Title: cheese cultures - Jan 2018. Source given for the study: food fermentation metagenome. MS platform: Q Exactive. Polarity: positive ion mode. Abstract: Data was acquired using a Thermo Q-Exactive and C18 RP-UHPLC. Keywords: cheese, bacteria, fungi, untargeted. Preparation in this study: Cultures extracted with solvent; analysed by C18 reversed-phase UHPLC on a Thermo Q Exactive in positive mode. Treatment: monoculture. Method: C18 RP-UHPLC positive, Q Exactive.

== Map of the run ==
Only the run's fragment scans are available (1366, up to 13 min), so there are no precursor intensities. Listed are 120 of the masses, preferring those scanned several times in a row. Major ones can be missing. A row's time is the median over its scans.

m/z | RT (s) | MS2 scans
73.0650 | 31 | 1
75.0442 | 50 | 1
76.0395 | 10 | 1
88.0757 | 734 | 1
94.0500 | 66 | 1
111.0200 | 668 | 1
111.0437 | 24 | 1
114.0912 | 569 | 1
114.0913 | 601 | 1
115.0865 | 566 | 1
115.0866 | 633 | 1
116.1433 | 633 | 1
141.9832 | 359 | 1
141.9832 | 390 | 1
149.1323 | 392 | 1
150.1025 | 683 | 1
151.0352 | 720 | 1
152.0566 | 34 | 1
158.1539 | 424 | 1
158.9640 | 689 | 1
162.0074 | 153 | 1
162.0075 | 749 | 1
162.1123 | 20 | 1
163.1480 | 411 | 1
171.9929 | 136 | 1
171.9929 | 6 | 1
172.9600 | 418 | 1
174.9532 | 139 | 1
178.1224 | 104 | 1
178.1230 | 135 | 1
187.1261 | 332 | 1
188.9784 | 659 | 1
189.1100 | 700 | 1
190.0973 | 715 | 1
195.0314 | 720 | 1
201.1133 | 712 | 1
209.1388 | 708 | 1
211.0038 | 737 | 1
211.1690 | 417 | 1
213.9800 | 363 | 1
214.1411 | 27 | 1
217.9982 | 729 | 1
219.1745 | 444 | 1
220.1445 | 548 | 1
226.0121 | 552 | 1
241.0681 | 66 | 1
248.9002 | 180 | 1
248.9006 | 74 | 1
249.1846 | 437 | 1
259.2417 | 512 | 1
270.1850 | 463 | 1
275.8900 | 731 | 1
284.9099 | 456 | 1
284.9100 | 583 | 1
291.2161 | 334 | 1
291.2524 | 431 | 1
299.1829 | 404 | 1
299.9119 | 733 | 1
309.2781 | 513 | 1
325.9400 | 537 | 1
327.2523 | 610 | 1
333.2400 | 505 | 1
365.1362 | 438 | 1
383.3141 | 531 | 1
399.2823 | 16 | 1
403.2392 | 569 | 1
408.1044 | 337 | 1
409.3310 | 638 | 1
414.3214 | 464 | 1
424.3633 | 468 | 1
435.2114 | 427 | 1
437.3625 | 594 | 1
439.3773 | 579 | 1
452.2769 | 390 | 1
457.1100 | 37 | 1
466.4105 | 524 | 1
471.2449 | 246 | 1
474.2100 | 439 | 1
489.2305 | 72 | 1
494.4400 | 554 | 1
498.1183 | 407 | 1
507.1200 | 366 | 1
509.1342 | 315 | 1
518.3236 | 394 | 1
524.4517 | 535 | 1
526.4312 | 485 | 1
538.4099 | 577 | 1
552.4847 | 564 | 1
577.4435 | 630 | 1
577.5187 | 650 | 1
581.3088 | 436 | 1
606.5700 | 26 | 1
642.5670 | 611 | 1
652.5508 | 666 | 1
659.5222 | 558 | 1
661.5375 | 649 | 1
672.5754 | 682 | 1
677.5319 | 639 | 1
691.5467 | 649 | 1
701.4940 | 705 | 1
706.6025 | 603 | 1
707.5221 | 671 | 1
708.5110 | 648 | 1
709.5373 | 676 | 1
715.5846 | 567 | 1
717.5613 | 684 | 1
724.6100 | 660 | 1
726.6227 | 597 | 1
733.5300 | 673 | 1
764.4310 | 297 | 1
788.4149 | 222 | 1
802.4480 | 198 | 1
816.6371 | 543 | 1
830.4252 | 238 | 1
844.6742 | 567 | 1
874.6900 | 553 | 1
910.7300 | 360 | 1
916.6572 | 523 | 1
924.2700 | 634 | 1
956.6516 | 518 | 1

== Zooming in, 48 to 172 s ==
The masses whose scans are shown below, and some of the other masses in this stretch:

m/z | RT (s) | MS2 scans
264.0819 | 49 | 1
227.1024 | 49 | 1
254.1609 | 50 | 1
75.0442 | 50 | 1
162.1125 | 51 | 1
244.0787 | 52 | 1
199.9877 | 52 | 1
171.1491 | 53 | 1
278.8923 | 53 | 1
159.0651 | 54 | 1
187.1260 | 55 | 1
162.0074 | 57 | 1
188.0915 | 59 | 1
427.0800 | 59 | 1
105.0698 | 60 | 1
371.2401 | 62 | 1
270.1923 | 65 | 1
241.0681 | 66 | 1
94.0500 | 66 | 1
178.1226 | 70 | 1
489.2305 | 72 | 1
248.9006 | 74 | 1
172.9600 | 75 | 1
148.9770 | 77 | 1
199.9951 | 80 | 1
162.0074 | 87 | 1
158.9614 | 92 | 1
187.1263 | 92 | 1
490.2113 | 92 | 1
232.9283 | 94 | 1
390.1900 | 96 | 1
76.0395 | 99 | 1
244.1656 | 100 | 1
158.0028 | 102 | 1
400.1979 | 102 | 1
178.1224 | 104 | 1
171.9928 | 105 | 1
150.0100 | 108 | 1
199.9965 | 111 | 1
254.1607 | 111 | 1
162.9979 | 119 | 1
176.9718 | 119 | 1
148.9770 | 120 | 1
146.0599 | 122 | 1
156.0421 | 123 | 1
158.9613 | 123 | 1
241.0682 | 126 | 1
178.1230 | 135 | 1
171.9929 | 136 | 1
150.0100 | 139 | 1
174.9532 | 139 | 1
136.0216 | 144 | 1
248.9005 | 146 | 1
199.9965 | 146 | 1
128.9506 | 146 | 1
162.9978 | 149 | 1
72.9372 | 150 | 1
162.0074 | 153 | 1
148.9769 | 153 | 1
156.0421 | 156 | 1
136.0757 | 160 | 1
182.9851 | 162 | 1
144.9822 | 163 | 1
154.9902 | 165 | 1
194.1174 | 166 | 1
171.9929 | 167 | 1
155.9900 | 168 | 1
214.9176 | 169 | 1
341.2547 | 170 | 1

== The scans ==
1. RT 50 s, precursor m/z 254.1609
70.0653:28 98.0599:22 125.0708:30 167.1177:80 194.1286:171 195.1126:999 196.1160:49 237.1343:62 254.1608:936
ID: [M+H]+ of C11H19N5O2; a weak lead is Verpacamide A, NC(N)=NCCCC1NC(=O)C2CCCN2C1=O or something close to it. Likely class: Carboxylic acids and derivatives.
Peaks: 254.1608 = C11H20N5O2+ precursor; 237.1343 = C11H17N4O2+ (loss of NH3); 195.1126 = C10H15N2O2+ (loss of CH5N3); 194.1286 = C10H16N3O+ (loss of CH4N2O); 167.1177 = C9H15N2O+ (loss of C2H5N3O)

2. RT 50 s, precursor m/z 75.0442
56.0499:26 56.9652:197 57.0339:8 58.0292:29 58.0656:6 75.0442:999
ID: Tentative composition C3H7O2+.

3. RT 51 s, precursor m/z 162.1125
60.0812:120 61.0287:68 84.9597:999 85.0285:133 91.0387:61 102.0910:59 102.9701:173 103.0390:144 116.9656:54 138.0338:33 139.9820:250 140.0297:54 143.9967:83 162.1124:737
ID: Composition C7H16NO3+; not identified further. Some main peaks are unassigned, so the spectrum may be mixed.

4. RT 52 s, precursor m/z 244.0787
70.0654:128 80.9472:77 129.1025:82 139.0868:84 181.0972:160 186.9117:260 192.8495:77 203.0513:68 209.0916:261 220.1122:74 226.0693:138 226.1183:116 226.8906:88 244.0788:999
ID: Precursor loses H2O to 226.0693. Fragments with one fitting formula: 139.0868 C7H11N2O+, 70.0654 C4H8N+. No confident formula. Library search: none.

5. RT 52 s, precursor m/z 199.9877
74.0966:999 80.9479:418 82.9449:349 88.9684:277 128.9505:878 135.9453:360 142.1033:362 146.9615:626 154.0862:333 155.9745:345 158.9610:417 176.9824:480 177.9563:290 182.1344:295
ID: Likely inorganic or metal-containing ion. A better scan would help confirm this.

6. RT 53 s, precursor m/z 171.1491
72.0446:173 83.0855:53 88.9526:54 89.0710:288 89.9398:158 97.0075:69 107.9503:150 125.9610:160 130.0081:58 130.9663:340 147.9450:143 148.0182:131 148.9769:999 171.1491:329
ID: Tentative composition C9H19N2O+. Some main peaks are unassigned, so the spectrum may be mixed.

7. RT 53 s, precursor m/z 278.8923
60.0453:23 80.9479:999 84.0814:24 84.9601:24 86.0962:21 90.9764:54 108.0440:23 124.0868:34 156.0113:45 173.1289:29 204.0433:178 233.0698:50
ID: Likely inorganic or metal-containing ion. A better scan would help confirm this.

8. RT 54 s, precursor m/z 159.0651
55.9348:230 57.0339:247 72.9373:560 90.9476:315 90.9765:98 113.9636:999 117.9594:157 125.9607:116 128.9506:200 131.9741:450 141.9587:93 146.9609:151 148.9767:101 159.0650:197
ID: Tentative composition C7H11O4+. The call may need more than this one scan. Some main peaks are unassigned, so the spectrum may be mixed.

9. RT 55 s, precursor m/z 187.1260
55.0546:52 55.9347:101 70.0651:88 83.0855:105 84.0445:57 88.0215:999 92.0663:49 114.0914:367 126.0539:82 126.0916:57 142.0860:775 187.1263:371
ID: Tentative composition C9H19N2S+. The call may need more than this one scan.

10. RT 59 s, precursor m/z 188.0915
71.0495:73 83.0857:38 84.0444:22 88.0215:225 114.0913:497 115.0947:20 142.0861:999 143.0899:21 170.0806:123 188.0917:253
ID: C8H14NO4+; most likely C8H13NO4 as [M+H]+. No structure assigned.
Peaks: 188.0917 = C8H14NO4+ precursor; 170.0806 = C8H12NO3+ (loss of H2O); 142.0861 = C7H12NO2+ (loss of CH2O2); 114.0913 = C6H12NO+ (loss of C2H2O3); 71.0495 = C4H7O+ (loss of C4H7NO3)

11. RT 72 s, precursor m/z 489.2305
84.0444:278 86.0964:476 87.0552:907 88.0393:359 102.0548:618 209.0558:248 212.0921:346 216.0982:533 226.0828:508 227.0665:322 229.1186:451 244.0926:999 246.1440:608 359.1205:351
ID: C19H33N6O9+; most likely C19H32N6O9 as [M+H]+. No structure assigned.
Chance of each structure for C19H32N6O9 [M+H]+: CCC(C)C(NC(=O)C(CC(N)=O)NC(=O)C(CCC(=O)O)NC(=O)C(N)CC(N)=O)C(=O)O, p=10%; CC(C)CC(NC(=O)C(CC(N)=O)NC(=O)C(CCC(=O)O)NC(=O)C(N)CC(N)=O)C(=O)O (in silico), p=8%; not listed, p=82%
Peaks: 359.1205 = C13H19N4O8+ (loss of C6H14N2O); 246.1440 = C10H20N3O4+; 244.0926 = C9H14N3O5+; 226.0828 = C9H12N3O4+; 216.0982 = C8H14N3O4+; 209.0558 = C9H9N2O4+; 102.0548 = C4H8NO2+; 88.0393 = C3H6NO2+; 87.0552 = C3H7N2O+; 86.0964 = C5H12N+; 84.0444 = C4H6NO+

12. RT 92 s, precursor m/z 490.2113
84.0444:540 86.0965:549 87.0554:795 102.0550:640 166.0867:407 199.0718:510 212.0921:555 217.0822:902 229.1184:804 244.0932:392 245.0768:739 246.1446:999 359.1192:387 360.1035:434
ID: C19H32N5O10+; most likely C19H31N5O10 as [M+H]+. No structure assigned.
Peaks: 360.1035 = C13H18N3O9+ (loss of C6H14N2O); 359.1192 = C13H19N4O8+ (loss of C6H13NO2); 246.1446 = C10H20N3O4+; 245.0768 = C9H13N2O6+; 244.0932 = C9H14N3O5+; 229.1184 = C10H17N2O4+; 217.0822 = C8H13N2O5+; 199.0718 = C8H11N2O4+; 166.0867 = C9H12NO2+; 102.0550 = C4H8NO2+; 87.0554 = C3H7N2O+; 86.0965 = C5H12N+; 84.0444 = C4H6NO+

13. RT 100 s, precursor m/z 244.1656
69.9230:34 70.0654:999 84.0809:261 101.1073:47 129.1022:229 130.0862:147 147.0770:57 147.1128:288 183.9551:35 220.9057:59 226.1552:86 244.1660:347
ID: C11H22N3O3+; most likely C11H21N3O3 as [M+H]+. No structure assigned.
Chance of each structure for C11H21N3O3 [M+H]+: Lysylproline, NCCCCC(N)C(=O)N1CCCC1C(=O)O, p=8%; prolyllysine, NCCCCC(NC(=O)C1CCCN1)C(=O)O, p=8%; not listed, p=84%
Peaks: 244.1660 = C11H22N3O3+ precursor; 226.1552 = C11H20N3O2+ (loss of H2O); 147.1128 = C6H15N2O2+ (loss of C5H7NO); 147.0770 = C5H11N2O3+ (loss of C6H11N); 130.0862 = C6H12NO2+ (loss of C5H10N2O); 129.1022 = C6H13N2O+ (loss of C5H9NO2); 101.1073 = C5H13N2+ (loss of C6H9NO3); 84.0809 = C5H10N+ (loss of C6H12N2O3); 70.0654 = C4H8N+ (loss of C7H14N2O3)

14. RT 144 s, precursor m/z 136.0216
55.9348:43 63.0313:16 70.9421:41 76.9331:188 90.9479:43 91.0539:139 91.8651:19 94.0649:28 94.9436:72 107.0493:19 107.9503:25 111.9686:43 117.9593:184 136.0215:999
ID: Likely inorganic or metal-containing ion.

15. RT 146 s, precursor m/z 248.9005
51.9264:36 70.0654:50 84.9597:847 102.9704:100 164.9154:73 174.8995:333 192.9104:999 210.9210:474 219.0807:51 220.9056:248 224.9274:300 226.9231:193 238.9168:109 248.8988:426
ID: Likely inorganic or metal-containing ion.

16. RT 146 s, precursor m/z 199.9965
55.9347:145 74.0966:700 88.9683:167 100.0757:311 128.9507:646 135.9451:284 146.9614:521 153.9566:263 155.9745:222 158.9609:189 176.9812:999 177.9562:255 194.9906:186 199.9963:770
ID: Likely inorganic or metal-containing ion.

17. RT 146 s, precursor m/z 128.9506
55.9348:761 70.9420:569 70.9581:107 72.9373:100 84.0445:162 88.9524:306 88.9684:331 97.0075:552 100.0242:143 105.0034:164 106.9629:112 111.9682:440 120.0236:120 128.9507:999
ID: Likely inorganic or metal-containing ion.

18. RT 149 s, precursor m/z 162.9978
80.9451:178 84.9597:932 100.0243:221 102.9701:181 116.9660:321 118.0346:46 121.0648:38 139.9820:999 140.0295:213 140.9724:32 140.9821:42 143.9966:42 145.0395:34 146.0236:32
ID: Likely inorganic or metal-containing ion.

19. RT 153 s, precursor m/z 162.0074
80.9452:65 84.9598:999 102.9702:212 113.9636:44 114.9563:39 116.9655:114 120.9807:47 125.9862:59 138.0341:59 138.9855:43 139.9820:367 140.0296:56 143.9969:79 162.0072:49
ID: Likely inorganic or metal-containing ion.

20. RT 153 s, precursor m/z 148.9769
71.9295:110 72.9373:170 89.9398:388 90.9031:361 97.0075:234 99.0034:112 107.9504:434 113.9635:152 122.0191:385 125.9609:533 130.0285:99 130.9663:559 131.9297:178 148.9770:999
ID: Likely inorganic or metal-containing ion.

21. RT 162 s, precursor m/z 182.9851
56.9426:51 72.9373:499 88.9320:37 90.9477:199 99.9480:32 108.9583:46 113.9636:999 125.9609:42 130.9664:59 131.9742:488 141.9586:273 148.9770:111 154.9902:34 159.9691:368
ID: Likely inorganic or metal-containing ion.

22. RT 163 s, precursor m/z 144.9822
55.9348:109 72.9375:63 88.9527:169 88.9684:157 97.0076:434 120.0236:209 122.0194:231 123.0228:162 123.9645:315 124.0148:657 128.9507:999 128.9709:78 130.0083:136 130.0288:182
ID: Likely inorganic or metal-containing ion.

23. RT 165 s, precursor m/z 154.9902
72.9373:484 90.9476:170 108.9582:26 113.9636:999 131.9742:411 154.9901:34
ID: Likely inorganic or metal-containing ion.

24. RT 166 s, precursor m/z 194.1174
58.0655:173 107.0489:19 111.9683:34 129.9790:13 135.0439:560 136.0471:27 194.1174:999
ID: C11H16NO2+; most likely C11H16NO2 as [M]+. No structure assigned.
Chance of each structure for C11H16NO2 [M]+: (4-carboxyphenyl)methyl-trimethylazanium, C[N+](C)(C)Cc1ccc(C(=O)O)cc1, p=57%; (3-carboxyphenyl)methyl-trimethylazanium, C[N+](C)(C)Cc1cccc(C(=O)O)c1, p=6%; not listed, p=37%
Peaks: 194.1174 = C11H16NO2+ precursor; 135.0439 = C8H7O2+ (loss of C3H9N); 58.0655 = C3H8N+ (loss of C8H8O2)

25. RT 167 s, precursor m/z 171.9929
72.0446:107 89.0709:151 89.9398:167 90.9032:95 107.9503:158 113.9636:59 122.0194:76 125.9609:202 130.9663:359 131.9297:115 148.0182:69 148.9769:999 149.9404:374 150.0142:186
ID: Likely inorganic or metal-containing ion.

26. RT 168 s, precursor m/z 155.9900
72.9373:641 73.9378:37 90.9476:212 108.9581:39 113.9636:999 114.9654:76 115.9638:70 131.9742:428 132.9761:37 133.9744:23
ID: Likely inorganic or metal-containing ion.

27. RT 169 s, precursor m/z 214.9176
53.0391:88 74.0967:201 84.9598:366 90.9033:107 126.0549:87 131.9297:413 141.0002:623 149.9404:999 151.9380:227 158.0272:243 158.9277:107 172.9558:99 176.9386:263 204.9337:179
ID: Likely inorganic or metal-containing ion.

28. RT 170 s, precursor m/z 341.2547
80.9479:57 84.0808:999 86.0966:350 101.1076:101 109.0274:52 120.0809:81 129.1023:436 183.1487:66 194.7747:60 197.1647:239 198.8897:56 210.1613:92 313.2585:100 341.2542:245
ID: Composition C17H33N4O3+; not identified further.
Peaks: 341.2542 = C17H33N4O3+ precursor; 313.2585 = C16H33N4O2+ (loss of CO); 197.1647 = C11H21N2O+ (loss of C6H12N2O2); 183.1487 = C10H19N2O+ (loss of C7H14N2O2); 129.1023 = C6H13N2O+; 120.0809 = C8H10N+; 101.1076 = C5H13N2+; 86.0966 = C5H12N+; 84.0808 = C5H10N+

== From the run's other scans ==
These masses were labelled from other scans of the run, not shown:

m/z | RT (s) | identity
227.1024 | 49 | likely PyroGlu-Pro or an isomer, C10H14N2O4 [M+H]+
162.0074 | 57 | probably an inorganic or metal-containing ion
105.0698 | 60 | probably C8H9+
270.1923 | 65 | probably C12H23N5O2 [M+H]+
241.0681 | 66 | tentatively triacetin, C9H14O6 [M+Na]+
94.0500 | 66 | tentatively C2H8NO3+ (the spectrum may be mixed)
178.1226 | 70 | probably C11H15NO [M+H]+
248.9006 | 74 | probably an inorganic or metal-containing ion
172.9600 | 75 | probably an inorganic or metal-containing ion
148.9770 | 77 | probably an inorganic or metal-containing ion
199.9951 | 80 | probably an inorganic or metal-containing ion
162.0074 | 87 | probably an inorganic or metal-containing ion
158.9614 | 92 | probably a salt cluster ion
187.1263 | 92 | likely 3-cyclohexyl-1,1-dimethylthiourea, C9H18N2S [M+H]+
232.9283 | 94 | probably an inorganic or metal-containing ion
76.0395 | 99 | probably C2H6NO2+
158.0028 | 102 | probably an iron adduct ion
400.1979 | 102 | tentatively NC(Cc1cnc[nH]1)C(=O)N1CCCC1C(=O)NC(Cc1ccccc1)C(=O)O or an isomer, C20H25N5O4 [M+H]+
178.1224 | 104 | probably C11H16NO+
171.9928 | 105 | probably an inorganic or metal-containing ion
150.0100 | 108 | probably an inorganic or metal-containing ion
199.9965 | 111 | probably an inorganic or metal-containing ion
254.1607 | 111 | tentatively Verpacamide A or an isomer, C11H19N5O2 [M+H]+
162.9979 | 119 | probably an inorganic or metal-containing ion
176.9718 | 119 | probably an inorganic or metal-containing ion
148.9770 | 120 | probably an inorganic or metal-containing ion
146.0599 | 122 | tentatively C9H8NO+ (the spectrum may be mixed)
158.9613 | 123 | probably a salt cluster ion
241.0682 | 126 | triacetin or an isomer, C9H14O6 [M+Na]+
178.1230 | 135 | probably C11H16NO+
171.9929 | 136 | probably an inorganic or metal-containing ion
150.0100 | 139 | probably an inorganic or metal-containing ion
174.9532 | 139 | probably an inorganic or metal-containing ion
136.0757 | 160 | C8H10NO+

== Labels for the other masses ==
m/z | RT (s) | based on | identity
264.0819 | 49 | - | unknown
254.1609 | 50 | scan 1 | tentatively Verpacamide A or an isomer, C11H19N5O2 [M+H]+
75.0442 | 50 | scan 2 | tentatively C3H7O2+
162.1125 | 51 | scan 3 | probably C7H16NO3+ (the spectrum may be mixed)
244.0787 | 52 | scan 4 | unknown
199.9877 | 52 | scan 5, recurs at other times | probably an inorganic or metal-containing ion (perhaps background, or a peak's tail)
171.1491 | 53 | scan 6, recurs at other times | tentatively C9H19N2O+ (the spectrum may be mixed) (perhaps background, or a peak's tail)
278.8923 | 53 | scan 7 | probably an inorganic or metal-containing ion
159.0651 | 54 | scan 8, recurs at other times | tentatively C7H11O4+ (the spectrum may be mixed) (perhaps background, or a peak's tail)
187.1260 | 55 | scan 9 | tentatively C9H19N2S+
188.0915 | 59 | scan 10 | probably C8H13NO4 [M+H]+
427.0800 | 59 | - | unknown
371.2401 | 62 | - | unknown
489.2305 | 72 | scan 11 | probably C19H32N6O9 [M+H]+
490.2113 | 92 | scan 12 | probably C19H31N5O10 [M+H]+
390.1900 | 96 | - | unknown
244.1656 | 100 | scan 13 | probably C11H21N3O3 [M+H]+
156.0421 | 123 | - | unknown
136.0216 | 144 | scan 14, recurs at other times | probably an inorganic or metal-containing ion (perhaps background, or a peak's tail)
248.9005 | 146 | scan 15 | probably an inorganic or metal-containing ion
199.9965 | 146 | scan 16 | probably an inorganic or metal-containing ion
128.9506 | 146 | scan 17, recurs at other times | probably an inorganic or metal-containing ion (perhaps background, or a peak's tail)
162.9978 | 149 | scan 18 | probably an inorganic or metal-containing ion
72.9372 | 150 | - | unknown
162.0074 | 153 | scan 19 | probably an inorganic or metal-containing ion
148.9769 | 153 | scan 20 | probably an inorganic or metal-containing ion
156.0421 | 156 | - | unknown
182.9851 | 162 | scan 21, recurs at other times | probably an inorganic or metal-containing ion (perhaps background, or a peak's tail)
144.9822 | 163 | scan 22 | probably an inorganic or metal-containing ion
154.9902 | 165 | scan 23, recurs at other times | probably an inorganic or metal-containing ion (perhaps background, or a peak's tail)
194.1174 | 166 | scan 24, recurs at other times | probably C11H16NO2 [M]+ (perhaps background, or a peak's tail)
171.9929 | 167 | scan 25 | probably an inorganic or metal-containing ion
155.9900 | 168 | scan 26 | probably an inorganic or metal-containing ion
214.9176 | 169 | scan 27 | probably an inorganic or metal-containing ion
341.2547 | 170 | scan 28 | C17H33N4O3+